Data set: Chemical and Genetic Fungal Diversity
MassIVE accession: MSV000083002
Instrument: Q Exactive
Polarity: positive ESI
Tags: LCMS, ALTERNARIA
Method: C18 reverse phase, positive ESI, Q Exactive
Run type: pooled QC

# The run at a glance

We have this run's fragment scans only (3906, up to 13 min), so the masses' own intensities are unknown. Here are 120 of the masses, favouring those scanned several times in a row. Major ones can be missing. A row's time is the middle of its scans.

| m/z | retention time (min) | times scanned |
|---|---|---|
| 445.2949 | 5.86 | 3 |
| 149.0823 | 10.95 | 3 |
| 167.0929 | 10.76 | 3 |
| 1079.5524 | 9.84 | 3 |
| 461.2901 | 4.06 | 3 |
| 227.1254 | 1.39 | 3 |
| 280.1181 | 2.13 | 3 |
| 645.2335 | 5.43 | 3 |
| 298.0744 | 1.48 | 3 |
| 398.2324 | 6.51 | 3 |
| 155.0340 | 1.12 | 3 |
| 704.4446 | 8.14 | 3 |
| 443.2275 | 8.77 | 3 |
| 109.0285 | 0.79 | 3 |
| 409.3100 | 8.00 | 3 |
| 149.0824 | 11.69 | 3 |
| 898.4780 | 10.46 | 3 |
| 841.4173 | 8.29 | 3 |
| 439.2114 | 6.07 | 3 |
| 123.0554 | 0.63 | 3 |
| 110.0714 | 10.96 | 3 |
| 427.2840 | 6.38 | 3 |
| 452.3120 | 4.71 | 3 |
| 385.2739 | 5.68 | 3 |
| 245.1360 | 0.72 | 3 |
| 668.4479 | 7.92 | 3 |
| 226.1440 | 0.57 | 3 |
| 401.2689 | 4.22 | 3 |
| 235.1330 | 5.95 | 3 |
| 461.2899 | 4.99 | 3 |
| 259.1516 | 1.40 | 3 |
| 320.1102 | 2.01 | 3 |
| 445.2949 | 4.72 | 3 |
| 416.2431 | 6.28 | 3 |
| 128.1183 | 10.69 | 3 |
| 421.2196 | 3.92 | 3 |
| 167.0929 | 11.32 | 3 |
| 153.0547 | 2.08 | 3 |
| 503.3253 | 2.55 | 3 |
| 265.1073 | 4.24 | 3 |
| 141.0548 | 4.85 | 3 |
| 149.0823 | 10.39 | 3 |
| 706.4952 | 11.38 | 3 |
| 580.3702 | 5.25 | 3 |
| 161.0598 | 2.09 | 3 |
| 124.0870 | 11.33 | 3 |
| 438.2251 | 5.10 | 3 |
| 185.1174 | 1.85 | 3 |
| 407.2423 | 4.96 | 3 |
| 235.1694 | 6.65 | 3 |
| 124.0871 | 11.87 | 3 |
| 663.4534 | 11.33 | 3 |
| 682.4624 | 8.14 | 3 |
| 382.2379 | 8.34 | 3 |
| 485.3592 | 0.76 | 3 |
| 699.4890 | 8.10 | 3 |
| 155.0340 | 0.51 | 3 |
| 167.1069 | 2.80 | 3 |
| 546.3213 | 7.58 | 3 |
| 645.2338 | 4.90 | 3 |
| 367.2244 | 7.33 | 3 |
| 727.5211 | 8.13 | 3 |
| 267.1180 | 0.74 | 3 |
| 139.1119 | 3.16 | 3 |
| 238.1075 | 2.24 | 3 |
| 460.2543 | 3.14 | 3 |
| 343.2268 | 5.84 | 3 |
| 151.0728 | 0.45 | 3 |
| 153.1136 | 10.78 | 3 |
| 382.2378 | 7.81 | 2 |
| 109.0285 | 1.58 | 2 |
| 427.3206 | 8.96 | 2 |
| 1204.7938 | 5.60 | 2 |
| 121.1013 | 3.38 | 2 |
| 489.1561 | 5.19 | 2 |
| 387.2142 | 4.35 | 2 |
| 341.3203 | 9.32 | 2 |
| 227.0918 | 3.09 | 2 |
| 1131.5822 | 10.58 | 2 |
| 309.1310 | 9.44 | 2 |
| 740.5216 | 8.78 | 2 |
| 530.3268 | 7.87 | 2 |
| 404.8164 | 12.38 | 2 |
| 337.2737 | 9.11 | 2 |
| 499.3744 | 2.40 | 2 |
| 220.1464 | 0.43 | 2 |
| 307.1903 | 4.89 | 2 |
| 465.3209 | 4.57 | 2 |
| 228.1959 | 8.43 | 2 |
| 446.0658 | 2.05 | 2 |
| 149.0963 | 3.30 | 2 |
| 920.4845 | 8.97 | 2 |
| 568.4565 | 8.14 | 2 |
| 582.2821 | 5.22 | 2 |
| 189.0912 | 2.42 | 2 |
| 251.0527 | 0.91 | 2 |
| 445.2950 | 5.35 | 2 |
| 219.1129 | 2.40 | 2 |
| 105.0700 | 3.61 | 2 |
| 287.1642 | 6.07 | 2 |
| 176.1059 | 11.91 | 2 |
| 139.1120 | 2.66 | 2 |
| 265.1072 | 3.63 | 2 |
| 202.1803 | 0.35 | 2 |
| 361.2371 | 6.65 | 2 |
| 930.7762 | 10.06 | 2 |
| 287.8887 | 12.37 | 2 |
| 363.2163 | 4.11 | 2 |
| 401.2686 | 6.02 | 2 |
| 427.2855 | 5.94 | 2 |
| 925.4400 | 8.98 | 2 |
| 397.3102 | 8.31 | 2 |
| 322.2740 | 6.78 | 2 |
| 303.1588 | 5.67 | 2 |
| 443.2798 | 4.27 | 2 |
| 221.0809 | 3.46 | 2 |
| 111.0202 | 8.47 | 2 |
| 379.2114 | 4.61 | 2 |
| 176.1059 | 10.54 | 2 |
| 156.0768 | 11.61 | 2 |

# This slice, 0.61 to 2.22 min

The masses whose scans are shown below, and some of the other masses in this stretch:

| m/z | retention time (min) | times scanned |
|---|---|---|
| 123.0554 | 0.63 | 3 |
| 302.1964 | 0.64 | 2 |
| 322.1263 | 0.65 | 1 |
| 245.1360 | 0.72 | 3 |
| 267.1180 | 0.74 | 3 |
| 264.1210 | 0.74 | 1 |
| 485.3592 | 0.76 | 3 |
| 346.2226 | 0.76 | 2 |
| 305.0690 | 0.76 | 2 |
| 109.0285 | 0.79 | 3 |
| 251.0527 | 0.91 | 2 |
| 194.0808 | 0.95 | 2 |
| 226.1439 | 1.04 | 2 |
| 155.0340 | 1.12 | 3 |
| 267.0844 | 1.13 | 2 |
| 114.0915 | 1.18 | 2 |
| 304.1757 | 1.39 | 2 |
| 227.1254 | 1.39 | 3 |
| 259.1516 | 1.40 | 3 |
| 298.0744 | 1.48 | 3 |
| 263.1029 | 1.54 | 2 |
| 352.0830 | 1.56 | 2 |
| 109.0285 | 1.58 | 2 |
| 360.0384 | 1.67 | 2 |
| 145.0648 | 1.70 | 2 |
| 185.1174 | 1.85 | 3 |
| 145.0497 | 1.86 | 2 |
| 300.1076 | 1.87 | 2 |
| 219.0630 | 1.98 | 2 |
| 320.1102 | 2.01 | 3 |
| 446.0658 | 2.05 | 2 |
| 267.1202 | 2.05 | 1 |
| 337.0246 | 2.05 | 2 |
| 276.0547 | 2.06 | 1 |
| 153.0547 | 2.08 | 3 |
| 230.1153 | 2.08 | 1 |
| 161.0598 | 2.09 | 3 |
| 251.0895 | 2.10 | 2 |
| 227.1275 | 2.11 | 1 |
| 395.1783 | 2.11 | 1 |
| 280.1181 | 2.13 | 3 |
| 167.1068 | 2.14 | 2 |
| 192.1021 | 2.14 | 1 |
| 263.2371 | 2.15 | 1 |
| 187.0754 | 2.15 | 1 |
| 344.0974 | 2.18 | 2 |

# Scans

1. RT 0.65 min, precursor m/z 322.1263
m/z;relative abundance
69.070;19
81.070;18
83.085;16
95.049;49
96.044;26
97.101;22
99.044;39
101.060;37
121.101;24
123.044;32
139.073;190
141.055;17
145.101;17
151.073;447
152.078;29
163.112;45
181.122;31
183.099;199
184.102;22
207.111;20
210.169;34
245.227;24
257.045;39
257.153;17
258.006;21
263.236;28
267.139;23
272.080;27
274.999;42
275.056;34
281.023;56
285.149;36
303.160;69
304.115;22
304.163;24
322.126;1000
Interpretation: Ion formula C14H21NNaO6+; adduct and structure open. Another ion of the same compound would help confirm this. (p = 0.94)

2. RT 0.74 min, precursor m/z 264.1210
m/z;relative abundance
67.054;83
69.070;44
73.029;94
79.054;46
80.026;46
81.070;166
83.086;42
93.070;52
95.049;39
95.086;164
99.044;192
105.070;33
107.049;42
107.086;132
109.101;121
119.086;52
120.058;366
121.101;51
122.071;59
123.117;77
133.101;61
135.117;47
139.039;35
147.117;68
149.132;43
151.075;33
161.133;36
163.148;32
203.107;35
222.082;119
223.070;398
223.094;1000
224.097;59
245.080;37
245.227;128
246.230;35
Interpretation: Ion formula C12H19NNaO4+; adduct and structure open. Another ion of the same compound would help confirm this. (p = 0.92)

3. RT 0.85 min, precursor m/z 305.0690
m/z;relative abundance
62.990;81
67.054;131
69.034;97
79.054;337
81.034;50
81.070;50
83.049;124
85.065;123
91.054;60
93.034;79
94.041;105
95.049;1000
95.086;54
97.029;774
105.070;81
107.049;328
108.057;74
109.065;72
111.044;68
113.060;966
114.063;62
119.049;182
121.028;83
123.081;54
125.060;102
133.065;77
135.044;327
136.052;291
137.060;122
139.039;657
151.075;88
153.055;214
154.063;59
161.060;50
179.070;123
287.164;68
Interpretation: Ion C12H17O7S+, likely [M+H]+ of C12H16O7S; structure open. Another ion of the same compound would help confirm this. (p = 0.91)

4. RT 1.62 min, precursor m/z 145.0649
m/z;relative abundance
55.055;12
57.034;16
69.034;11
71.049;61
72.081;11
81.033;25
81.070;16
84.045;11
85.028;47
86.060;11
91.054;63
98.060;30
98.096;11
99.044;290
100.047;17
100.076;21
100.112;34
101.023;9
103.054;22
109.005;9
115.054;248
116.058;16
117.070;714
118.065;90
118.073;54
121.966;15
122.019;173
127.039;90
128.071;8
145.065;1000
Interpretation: Fragment formulas: 117.070 C9H9+, 115.054 C9H7+, 91.054 C7H7+. Ion formula C10H9O+; adduct and structure open. (p = 1.00)

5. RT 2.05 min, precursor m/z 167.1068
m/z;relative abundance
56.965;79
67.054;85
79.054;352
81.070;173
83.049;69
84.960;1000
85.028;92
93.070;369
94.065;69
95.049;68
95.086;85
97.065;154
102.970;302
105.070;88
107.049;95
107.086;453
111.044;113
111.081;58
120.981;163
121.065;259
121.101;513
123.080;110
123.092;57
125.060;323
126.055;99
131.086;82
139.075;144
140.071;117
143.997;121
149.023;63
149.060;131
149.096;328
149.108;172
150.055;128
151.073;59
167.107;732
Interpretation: Neutral losses: H2O to 149.096, C3H6 to 125.060, CH2O2 to 121.101, C2H4O2 to 107.086. Fragments: 149.096 C10H13O+, 125.060 C7H9O2+, 121.101 C9H13+, 107.086 C8H11+, 93.070 C7H9+, 79.054 C6H7+. Ion formula C10H15O2+; adduct and structure open. (p = 1.00)

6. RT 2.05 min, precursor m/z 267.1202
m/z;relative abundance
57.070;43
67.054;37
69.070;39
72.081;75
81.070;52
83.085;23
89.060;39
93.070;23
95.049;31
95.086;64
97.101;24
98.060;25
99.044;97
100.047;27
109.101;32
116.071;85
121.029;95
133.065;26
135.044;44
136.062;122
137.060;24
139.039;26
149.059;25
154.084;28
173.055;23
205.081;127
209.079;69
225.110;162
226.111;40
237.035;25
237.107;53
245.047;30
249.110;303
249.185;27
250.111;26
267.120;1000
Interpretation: Neutral losses: H2O to 249.110, C2H2O to 225.110. Fragment formulas: 249.110 C12H18NaO4+, 225.110 C10H18NaO4+, 121.029 C7H5O2+, 99.044 C5H7O2+. Best ion formula, uncertain: C12H20NaO5+. (p = 0.56)

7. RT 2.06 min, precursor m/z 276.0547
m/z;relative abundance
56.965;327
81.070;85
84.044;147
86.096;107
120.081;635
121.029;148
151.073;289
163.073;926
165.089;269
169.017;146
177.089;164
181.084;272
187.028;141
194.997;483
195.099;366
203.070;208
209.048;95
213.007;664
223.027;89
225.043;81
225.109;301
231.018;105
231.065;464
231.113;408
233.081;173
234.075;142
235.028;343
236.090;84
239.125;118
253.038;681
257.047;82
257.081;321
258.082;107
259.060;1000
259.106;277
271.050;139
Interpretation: Likely metal adduct ion. (p = 0.65)

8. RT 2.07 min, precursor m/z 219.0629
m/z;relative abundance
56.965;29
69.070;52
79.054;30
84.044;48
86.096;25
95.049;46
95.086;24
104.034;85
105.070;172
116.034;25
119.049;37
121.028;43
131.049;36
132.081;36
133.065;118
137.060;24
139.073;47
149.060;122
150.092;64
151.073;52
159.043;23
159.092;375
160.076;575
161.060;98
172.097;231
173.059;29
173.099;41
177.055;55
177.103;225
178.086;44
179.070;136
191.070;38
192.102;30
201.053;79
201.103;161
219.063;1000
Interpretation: Neutral losses: H2O to 201.053. Best ion formula, uncertain: C10H12NaO4+.

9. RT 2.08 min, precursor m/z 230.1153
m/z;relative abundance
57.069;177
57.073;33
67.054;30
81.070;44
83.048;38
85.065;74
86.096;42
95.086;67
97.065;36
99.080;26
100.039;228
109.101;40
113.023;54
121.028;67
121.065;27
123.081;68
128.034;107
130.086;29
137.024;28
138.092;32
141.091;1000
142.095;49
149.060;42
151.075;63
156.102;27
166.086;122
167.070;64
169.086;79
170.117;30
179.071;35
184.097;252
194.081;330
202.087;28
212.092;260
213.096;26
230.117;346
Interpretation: Best ion formula, uncertain: C12H17NNaO2+. Another ion of the same compound would help confirm this. (p = 0.58)

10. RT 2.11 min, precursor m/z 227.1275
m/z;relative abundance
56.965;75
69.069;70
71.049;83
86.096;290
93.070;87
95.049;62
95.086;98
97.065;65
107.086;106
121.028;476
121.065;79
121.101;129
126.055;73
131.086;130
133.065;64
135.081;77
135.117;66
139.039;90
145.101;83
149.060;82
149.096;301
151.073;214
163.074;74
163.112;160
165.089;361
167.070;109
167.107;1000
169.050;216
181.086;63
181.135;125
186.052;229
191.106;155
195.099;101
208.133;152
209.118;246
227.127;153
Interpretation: Neutral losses: H2O to 209.118, 2 H2O to 191.106, C2H4O2 to 167.107, CH2O2 + H2O to 163.112. Small ions: 169.050 C8H9O4+, 163.112 C11H15O+, 149.096 C10H13O+, 121.101 C9H13+, 86.096 C5H12N+. No formula scored well. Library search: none.

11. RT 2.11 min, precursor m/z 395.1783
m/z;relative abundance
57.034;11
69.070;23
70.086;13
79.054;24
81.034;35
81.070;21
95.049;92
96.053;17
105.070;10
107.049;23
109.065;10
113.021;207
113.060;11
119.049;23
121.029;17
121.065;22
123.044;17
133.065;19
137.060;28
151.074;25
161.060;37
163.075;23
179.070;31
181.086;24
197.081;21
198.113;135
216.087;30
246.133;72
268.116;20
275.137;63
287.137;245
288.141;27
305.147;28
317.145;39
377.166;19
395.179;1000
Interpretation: Peaks explained: 287.137 C14H20N2NaO3+, 198.113 C10H16NO3+, 113.021 C3H6NaO3+, 95.049 C6H7O+. Best ion formula, uncertain: C17H28N2NaO7+. (p = 0.68)

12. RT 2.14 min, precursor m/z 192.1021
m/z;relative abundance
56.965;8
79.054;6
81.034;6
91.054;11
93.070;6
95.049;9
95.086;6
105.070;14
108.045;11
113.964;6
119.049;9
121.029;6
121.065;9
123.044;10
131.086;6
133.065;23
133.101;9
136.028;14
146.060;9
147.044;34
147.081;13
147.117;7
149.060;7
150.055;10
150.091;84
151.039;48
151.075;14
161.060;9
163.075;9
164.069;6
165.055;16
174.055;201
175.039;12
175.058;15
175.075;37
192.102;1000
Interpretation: Neutral losses: NH3 to 175.075, C2H2O to 150.091, C2H7N to 147.044. Ion formula C11H14NO2+; adduct and structure open. A better scan would help confirm this.

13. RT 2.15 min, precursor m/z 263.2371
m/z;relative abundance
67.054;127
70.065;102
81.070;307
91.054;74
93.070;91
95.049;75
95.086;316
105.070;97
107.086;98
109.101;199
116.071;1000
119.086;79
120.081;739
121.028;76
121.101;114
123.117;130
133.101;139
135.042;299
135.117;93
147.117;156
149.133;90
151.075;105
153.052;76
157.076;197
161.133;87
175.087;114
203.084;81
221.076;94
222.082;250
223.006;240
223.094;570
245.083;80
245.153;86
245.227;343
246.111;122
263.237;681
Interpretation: Neutral losses: H2O to 245.227. Small ions: 147.117 C11H15+, 133.101 C10H13+, 109.101 C8H13+, 95.086 C7H11+, 81.070 C6H9+. No formula scored well. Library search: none.

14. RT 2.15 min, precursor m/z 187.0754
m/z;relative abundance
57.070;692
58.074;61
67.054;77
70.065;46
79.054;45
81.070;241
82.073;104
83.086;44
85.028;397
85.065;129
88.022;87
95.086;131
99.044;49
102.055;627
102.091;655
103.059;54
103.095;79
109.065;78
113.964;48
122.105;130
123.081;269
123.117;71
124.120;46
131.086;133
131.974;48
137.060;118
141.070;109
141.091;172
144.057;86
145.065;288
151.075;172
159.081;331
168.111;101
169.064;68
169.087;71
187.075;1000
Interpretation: Neutral losses: CO to 159.081, C2H2O to 145.065, CH2O2 to 141.070. Fragments: 159.081 C11H11O+, 145.065 C10H9O+, 141.070 C11H9+, 137.060 C8H9O2+, 131.086 C10H11+, 85.028 C4H5O2+. Best ion formula, uncertain: C12H11O2+.

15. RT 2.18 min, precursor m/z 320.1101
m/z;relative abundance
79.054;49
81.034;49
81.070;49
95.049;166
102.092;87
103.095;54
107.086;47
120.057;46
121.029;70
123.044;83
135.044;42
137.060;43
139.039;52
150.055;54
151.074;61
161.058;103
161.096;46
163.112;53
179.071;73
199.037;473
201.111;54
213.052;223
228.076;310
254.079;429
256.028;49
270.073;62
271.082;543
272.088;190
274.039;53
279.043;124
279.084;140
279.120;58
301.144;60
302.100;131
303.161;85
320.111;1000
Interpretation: Neutral losses: H2O to 302.100. Ion C14H19NNaO6+, likely [M+Na]+ of C14H19NO6; structure open. A better scan would help confirm this. (p = 0.74)

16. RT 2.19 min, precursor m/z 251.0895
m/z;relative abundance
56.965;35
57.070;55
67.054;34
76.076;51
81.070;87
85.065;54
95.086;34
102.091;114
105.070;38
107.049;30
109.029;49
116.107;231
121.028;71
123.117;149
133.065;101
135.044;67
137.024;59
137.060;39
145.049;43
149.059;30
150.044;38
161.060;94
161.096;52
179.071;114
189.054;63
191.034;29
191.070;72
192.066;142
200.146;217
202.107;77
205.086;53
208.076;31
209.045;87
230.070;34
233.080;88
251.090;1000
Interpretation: Neutral losses: H2O to 233.080. Small ions: 123.117 C9H15+, 116.107 C6H14NO+, 102.091 C5H12NO+, 81.070 C6H9+, 57.070 C4H9+. No formula scored well. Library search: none.

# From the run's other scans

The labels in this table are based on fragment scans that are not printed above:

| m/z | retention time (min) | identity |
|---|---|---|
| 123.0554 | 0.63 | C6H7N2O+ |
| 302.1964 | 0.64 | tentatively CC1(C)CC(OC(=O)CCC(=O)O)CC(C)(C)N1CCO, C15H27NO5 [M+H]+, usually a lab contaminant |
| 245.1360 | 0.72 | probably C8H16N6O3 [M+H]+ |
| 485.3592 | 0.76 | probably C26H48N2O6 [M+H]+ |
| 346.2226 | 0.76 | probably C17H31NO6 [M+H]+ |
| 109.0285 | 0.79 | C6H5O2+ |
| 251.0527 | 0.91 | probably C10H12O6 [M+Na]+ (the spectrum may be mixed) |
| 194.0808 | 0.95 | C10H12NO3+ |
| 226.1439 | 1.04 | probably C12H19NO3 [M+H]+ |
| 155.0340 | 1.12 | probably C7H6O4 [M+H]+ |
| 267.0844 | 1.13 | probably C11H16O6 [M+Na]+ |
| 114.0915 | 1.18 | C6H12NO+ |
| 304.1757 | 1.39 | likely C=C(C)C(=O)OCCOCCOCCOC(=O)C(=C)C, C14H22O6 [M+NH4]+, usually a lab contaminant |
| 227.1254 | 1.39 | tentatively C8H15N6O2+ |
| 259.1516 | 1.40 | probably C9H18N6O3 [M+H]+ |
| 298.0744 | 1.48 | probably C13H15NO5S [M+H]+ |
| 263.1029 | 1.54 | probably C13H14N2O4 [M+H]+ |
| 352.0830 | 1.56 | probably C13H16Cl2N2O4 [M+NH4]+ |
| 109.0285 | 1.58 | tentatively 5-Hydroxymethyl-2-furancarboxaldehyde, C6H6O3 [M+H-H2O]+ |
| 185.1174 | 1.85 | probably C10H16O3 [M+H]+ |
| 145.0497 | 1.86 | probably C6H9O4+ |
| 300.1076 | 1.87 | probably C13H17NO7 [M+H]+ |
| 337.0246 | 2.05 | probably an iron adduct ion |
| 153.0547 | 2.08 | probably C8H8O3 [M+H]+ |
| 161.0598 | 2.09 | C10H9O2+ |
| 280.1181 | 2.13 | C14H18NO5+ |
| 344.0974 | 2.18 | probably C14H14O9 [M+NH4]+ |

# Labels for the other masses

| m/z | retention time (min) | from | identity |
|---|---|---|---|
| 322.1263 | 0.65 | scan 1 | probably C14H21NNaO6+ |
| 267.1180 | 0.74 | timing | probably [M+Na]+ of the molecule that gives 245.1360 (C8H16N6O3) |
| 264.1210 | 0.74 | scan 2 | probably C12H19NNaO4+ |
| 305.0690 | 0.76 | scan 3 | probably C12H16O7S [M+H]+ |
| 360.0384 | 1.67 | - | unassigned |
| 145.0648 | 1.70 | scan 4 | C10H9O+ |
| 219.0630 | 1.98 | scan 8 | tentatively C10H12NaO4+ |
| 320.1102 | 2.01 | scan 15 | probably C14H19NO6 [M+Na]+ |
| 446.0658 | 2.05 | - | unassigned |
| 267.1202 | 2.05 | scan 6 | tentatively C12H20NaO5+ |
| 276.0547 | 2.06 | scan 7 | probably a metal adduct ion |
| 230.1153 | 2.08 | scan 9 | tentatively C12H17NNaO2+ |
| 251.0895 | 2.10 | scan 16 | unassigned |
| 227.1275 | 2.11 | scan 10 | unassigned |
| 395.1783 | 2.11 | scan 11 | tentatively C17H28N2NaO7+ |
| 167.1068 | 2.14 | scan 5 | C10H15O2+ |
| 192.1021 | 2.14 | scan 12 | probably C11H14NO2+ |
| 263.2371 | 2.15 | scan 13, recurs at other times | unassigned (perhaps background, or a peak's tail) |
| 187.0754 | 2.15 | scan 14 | tentatively C12H11O2+ |

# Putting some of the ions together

- At 0.72 min, 2 masses probably come from one molecule, C8H16N6O3: 245.1360 [M+H]+ and 267.1180 [M+Na]+.